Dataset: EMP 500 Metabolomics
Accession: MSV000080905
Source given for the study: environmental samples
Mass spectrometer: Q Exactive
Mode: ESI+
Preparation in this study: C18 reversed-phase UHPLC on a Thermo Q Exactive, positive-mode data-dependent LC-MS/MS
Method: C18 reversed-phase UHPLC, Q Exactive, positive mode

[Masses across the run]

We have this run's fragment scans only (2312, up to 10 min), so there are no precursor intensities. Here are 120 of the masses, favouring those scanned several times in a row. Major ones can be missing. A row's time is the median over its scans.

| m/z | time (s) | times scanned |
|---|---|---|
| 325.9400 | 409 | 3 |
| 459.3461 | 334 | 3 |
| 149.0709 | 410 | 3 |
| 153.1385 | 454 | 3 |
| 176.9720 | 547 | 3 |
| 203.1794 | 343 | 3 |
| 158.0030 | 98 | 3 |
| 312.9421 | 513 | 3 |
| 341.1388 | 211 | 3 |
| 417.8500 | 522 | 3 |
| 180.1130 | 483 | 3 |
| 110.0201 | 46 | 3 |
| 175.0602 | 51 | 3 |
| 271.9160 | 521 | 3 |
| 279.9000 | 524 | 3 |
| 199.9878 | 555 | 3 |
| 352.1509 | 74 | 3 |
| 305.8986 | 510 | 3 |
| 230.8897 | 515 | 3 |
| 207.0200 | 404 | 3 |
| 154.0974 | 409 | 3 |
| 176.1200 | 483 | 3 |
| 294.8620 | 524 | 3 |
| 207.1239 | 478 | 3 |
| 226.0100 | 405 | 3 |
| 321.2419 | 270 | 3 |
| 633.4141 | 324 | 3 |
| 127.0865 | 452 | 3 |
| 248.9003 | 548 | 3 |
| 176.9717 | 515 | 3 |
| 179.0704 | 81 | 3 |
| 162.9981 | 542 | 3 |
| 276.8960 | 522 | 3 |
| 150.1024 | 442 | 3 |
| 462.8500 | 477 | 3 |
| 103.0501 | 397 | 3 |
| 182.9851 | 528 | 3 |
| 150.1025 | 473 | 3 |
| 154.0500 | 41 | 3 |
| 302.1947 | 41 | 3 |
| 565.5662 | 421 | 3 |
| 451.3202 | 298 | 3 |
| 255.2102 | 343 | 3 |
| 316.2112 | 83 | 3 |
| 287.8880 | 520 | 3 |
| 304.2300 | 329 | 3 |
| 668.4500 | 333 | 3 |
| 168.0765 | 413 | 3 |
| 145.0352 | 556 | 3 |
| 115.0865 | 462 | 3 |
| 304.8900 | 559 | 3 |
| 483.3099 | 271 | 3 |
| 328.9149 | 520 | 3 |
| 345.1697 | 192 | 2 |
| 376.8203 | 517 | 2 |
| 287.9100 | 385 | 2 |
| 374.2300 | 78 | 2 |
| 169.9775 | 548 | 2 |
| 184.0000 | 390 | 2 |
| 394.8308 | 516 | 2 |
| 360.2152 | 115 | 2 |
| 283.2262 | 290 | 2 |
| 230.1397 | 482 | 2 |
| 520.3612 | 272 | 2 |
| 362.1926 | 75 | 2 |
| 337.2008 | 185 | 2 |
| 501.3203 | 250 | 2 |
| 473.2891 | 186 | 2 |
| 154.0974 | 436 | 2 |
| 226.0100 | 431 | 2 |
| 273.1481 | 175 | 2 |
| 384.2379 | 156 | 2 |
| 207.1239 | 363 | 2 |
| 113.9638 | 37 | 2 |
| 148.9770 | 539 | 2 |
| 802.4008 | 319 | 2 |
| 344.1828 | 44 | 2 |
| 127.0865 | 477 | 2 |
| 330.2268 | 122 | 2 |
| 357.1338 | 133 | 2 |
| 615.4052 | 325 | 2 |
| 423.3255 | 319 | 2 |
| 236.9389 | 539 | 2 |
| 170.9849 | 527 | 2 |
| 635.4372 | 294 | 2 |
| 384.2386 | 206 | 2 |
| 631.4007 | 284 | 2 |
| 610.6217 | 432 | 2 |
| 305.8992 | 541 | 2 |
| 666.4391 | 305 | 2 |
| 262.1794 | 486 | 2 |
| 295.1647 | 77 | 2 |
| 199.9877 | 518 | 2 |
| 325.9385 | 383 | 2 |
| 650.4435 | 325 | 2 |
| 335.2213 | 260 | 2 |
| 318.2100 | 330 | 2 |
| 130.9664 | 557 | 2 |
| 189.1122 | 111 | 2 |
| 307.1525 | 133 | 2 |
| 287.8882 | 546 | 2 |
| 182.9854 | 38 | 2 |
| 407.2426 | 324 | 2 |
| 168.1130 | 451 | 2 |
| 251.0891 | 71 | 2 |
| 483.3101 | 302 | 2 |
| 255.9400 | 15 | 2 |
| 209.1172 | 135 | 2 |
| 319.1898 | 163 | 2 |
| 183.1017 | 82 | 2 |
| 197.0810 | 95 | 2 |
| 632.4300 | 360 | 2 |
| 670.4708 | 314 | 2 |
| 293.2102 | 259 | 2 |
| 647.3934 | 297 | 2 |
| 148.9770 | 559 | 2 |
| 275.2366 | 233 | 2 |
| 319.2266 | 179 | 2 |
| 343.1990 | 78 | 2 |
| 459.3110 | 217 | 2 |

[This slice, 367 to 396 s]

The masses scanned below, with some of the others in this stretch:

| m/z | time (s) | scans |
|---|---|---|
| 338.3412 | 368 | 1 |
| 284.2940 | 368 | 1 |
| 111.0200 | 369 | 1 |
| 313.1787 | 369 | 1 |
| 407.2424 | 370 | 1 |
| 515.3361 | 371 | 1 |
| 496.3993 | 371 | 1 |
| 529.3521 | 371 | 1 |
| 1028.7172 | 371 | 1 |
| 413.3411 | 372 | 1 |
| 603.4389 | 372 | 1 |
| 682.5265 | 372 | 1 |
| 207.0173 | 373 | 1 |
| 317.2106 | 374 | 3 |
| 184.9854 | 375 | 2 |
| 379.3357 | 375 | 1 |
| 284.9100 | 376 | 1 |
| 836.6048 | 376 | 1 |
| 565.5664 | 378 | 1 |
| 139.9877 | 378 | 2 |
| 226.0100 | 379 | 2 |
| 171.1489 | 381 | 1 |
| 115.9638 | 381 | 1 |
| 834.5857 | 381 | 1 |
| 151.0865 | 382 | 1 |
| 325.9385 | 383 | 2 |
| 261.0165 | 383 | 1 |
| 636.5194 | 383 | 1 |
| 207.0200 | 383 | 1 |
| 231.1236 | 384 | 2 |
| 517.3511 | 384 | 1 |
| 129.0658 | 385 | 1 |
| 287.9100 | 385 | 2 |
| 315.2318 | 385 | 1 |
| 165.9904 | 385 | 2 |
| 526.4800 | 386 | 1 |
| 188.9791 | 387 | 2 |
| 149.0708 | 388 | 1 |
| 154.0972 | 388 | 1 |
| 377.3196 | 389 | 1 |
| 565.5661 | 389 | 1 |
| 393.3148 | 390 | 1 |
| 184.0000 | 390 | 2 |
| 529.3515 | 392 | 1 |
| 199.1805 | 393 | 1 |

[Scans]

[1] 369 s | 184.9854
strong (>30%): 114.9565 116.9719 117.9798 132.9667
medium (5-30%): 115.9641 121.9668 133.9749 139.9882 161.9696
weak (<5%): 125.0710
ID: Likely inorganic or metal-containing ion. (p = 0.80)

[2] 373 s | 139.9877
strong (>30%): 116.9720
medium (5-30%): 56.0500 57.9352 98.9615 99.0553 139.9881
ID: Likely nickel adduct ion: NiC4H6N2+. (p = 0.60)

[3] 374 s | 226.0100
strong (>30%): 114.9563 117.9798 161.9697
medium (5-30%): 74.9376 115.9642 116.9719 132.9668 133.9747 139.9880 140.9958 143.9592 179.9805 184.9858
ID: Likely inorganic or metal-containing ion. (p = 0.80)

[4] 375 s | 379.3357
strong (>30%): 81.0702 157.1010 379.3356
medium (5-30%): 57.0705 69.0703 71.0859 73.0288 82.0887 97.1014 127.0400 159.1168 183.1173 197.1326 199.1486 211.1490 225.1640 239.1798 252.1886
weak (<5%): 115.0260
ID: The ion is C28H43+. (p = 0.92). Class: Steroids and steroid derivatives.
Peak assignments: 379.3356 C28H43+ (precursor); 252.1886 C19H24+•; 239.1798 C18H23+; 225.1640 C17H21+; 211.1490 C16H19+; 199.1486 C15H19+; 197.1326 C15H17+; 183.1173 C14H15+; 157.1010 C12H13+; 97.1014 C7H13+; 81.0702 C6H9+; 71.0859 C5H11+; 69.0703 C5H9+; 57.0705 C4H9+

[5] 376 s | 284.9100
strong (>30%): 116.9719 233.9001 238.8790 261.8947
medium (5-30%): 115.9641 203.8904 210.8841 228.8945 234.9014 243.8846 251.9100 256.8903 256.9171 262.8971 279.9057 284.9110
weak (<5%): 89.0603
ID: Likely inorganic or metal-containing ion. (p = 0.80)

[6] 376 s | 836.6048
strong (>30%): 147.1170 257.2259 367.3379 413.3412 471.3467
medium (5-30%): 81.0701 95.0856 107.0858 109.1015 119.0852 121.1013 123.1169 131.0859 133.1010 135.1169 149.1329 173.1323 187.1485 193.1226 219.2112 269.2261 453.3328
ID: Low-mass fragments fit 173.1323 C13H17+, 149.1329 C11H17+, 135.1169 C10H15+, 123.1169 C9H15+, 119.0852 C9H11+, 109.1015 C8H13+, 107.0858 C8H11+, 95.0856 C7H11+, 81.0701 C6H9+.

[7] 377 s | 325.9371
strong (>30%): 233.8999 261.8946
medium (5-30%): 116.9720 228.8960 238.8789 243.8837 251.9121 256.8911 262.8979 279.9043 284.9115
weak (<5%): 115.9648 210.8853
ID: Likely inorganic or metal-containing ion. (p = 0.80)

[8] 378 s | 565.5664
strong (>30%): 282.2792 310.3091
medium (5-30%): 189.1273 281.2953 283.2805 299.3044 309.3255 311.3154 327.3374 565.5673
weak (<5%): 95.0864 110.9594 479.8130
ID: Likely N-[2-(hexadecanoylamino)ethyl]octadecanamide, CCCCCCCCCCCCCCCCCC(=O)NCCNC(=O)CCCCCCCCCCCCCCC or a close isomer (C36H72N2O2, [M+H]+). (p = 0.73). Class: Fatty Acyls.
Peak assignments: 565.5673 C36H73N2O2+ (precursor); 327.3374 C20H43N2O+; 310.3091 C20H40NO+; 309.3255 C20H41N2+; 299.3044 C18H39N2O+; 282.2792 C18H36NO+; 281.2953 C18H37N2+; 189.1273 C13H17O+; 95.0864 C7H11+

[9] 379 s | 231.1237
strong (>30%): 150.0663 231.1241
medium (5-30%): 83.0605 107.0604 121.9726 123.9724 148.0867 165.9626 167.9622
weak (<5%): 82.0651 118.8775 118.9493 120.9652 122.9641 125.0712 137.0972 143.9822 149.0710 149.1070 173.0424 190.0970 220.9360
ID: Likely formula C12H14N4O ([M+H]+, ion C12H15N4O+). A better scan would help confirm this. (p = 0.81).
Peak assignments: 231.1241 C12H15N4O+ (precursor); 190.0970 C10H12N3O+ (loss of C2H3N); 150.0663 C7H8N3O+ (loss of C5H7N); 149.1070 C9H13N2+ (loss of C3H2N2O); 149.0710 C8H9N2O+ (loss of C4H6N2); 148.0867 C8H10N3+ (loss of C4H5NO); 137.0972 C9H13O+ (loss of C3H2N4); 125.0712 C6H9N2O+; 107.0604 C6H7N2+; 83.0605 C4H7N2+; 82.0651 C5H8N+

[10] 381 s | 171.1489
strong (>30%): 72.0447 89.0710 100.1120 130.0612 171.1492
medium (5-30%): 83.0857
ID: Likely formula C9H18N2O ([M+H]+, ion C9H19N2O+). (p = 0.93).
Peak assignments: 171.1492 C9H19N2O+ (precursor); 100.1120 C6H14N+ (loss of C3H5NO); 89.0710 C3H9N2O+ (loss of C6H10); 83.0857 C6H11+ (loss of C3H8N2O); 72.0447 C3H6NO+ (loss of C6H13N)

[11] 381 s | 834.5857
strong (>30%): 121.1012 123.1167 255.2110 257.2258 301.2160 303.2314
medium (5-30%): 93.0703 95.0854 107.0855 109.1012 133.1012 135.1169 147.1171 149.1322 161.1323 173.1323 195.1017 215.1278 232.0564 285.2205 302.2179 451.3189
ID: Low-mass fragments fit 173.1323 C13H17+, 161.1323 C12H17+, 149.1322 C11H17+, 135.1169 C10H15+, 123.1167 C9H15+, 109.1012 C8H13+, 107.0855 C8H11+, 95.0854 C7H11+, 93.0703 C7H9+.

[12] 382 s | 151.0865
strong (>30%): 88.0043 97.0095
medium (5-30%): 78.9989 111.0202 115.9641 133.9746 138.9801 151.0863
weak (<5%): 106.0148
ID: Best ion formula, uncertain: C8H11N2O+. Some main peaks are unassigned, so the spectrum may be mixed.

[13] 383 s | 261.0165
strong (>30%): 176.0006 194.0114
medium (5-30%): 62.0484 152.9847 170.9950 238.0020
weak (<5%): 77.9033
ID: Formula candidates: C8H9N2O6S+ 0.26.

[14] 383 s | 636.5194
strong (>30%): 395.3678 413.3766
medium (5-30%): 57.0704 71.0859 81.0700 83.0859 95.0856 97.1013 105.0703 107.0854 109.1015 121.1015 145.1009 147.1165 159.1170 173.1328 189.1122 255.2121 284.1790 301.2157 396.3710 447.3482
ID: Best ion formula, uncertain: C38H70NO6+. (p = 0.81).
Peak assignments: 447.3482 C28H47O4+; 413.3766 C29H49O+; 301.2157 C20H29O2+; 255.2121 C19H27+; 189.1122 C9H17O4+; 173.1328 C13H17+; 109.1015 C8H13+; 107.0854 C8H11+; 105.0703 C8H9+; 97.1013 C7H13+; 95.0856 C7H11+; 83.0859 C6H11+; 81.0700 C6H9+; 71.0859 C5H11+; 57.0704 C4H9+

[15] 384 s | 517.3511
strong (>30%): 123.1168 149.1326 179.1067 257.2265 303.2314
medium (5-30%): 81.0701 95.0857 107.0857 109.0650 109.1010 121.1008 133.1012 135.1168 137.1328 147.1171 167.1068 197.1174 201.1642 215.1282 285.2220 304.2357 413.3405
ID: Best ion formula, uncertain: C31H49O6+. (p = 0.76).
Peak assignments: 413.3405 C28H45O2+; 303.2314 C20H31O2+; 285.2220 C20H29O+; 257.2265 C19H29+; 215.1282 C11H19O4+; 201.1642 C15H21+; 197.1174 C11H17O3+; 179.1067 C11H15O2+; 167.1068 C10H15O2+; 149.1326 C11H17+; 137.1328 C10H17+; 135.1168 C10H15+; 123.1168 C9H15+; 109.1010 C8H13+; 109.0650 C7H9O+; 107.0857 C8H11+; 95.0857 C7H11+; 81.0701 C6H9+

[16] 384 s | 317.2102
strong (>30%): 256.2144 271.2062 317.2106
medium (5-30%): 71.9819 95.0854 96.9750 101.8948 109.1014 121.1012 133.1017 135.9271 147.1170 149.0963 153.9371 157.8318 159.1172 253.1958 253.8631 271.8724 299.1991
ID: The ion is C20H29O3+. (p = 0.99).
Peak assignments: 317.2106 C20H29O3+ (precursor); 271.2062 C19H27O+ (loss of CH2O2); 253.1958 C19H25+ (loss of CH2O2 + H2O); 149.0963 C10H13O+; 109.1014 C8H13+; 95.0854 C7H11+

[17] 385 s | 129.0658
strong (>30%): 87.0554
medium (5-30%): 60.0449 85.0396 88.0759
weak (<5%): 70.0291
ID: The ion is C5H9N2O2+. (p = 1.00).
Peak assignments: 87.0554 C3H7N2O+ (loss of C2H2O); 85.0396 C3H5N2O+ (loss of C2H4O); 70.0291 C3H4NO+ (loss of C2H5NO); 60.0449 C2H6NO+ (loss of C3H3NO)

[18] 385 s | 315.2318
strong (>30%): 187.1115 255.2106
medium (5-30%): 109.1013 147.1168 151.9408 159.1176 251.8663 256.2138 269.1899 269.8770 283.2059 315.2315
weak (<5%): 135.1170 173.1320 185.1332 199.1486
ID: The ion is C21H31O2+. (p = 1.00).
Peak assignments: 315.2315 C21H31O2+ (precursor); 283.2059 C20H27O+ (loss of CH4O); 269.1899 C19H25O+ (loss of C2H6O); 255.2106 C19H27+ (loss of C2H4O2); 199.1486 C15H19+; 187.1115 C13H15O+; 185.1332 C14H17+; 173.1320 C13H17+; 135.1170 C10H15+; 109.1013 C8H13+

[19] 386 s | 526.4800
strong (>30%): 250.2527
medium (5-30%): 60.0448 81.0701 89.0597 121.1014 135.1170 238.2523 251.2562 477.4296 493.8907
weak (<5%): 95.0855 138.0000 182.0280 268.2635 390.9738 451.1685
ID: Low-mass fragments fit 135.1170 C10H15+, 89.0597 C4H9O2+, 81.0701 C6H9+, 60.0448 C2H6NO+. Often a marker: 89.0597 (polyethylene glycol unit); isomers are possible. Formula candidates: C32H64NO4+ 0.41.

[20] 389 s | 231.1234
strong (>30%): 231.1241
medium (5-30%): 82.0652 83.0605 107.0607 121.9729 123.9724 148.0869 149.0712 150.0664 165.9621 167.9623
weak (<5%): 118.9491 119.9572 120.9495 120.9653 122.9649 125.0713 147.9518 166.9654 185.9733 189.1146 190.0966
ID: Likely formula C12H14N4O ([M+H]+, ion C12H15N4O+). (p = 0.94).
Peak assignments: 231.1241 C12H15N4O+ (precursor); 150.0664 C7H8N3O+ (loss of C5H7N); 149.0712 C8H9N2O+ (loss of C4H6N2); 148.0869 C8H10N3+ (loss of C4H5NO); 125.0713 C6H9N2O+; 107.0607 C6H7N2+; 83.0605 C4H7N2+; 82.0652 C5H8N+
Possible structures for C12H14N4O [M+H]+ (probability): Cc1cc(-n2c(C)nc(C)cc2=O)nc(C)n1 (in silico), p=0.06; Cc1cc(N2N=C(C3CC3)CC2=O)nc(C)n1, p=0.04; none of these, p=0.90

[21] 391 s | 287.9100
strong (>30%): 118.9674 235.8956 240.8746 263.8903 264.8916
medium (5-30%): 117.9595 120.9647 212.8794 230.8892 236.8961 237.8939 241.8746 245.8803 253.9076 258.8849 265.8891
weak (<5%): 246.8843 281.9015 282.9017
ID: Likely inorganic or metal-containing ion. (p = 0.80)

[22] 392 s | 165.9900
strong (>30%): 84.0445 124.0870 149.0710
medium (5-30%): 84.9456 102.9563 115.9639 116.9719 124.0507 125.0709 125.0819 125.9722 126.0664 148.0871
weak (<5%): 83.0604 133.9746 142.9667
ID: Unknown.

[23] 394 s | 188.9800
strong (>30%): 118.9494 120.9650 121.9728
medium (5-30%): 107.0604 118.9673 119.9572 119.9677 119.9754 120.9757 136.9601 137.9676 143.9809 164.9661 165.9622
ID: Likely inorganic or metal-containing ion. (p = 0.80)

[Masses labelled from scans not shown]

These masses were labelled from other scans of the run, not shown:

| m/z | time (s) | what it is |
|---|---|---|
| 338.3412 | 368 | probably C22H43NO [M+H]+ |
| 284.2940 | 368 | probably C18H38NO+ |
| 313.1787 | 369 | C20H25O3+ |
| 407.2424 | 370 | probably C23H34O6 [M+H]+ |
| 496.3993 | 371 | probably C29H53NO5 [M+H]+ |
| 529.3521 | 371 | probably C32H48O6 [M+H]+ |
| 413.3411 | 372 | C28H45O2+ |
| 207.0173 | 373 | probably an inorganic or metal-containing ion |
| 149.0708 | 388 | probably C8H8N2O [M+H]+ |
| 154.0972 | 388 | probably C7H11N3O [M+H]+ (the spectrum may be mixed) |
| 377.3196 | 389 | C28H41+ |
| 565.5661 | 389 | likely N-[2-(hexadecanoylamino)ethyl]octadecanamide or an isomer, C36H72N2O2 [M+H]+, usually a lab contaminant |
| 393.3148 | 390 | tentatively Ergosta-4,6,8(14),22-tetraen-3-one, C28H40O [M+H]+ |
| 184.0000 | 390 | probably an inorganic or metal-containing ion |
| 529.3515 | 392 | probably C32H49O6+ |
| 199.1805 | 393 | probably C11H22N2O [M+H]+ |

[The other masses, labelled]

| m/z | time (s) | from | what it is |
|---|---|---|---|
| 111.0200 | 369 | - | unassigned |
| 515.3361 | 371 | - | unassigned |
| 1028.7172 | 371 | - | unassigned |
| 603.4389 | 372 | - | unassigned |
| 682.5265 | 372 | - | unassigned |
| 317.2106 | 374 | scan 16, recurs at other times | C20H29O3+ (perhaps background, or a peak's tail) |
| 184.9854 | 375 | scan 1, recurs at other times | probably an inorganic or metal-containing ion (perhaps background, or a peak's tail) |
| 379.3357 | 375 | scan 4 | C28H43+ |
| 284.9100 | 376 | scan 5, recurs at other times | probably an inorganic or metal-containing ion (perhaps background, or a peak's tail) |
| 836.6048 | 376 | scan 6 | unassigned |
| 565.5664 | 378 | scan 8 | likely N-[2-(hexadecanoylamino)ethyl]octadecanamide or an isomer, C36H72N2O2 [M+H]+, usually a lab contaminant |
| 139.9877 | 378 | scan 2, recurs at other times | probably a nickel adduct ion (perhaps background, or a peak's tail) |
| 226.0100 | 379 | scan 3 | probably an inorganic or metal-containing ion |
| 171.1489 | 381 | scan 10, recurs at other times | probably C9H18N2O [M+H]+ (perhaps background, or a peak's tail) |
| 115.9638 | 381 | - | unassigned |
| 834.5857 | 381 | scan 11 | unassigned |
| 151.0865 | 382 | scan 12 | tentatively C8H11N2O+ (the spectrum may be mixed) |
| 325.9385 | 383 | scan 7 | probably an inorganic or metal-containing ion |
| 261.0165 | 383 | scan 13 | unassigned |
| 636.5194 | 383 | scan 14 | tentatively C38H70NO6+ |
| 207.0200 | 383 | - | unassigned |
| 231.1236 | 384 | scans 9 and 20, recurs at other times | probably C12H14N4O [M+H]+ (perhaps background, or a peak's tail) |
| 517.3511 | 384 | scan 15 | tentatively C31H49O6+ |
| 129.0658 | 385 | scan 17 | C5H9N2O2+ |
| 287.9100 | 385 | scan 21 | probably an inorganic or metal-containing ion |
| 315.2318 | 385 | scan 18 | C21H31O2+ |
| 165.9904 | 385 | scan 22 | unassigned |
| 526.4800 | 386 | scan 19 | unassigned |
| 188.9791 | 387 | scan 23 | probably an inorganic or metal-containing ion |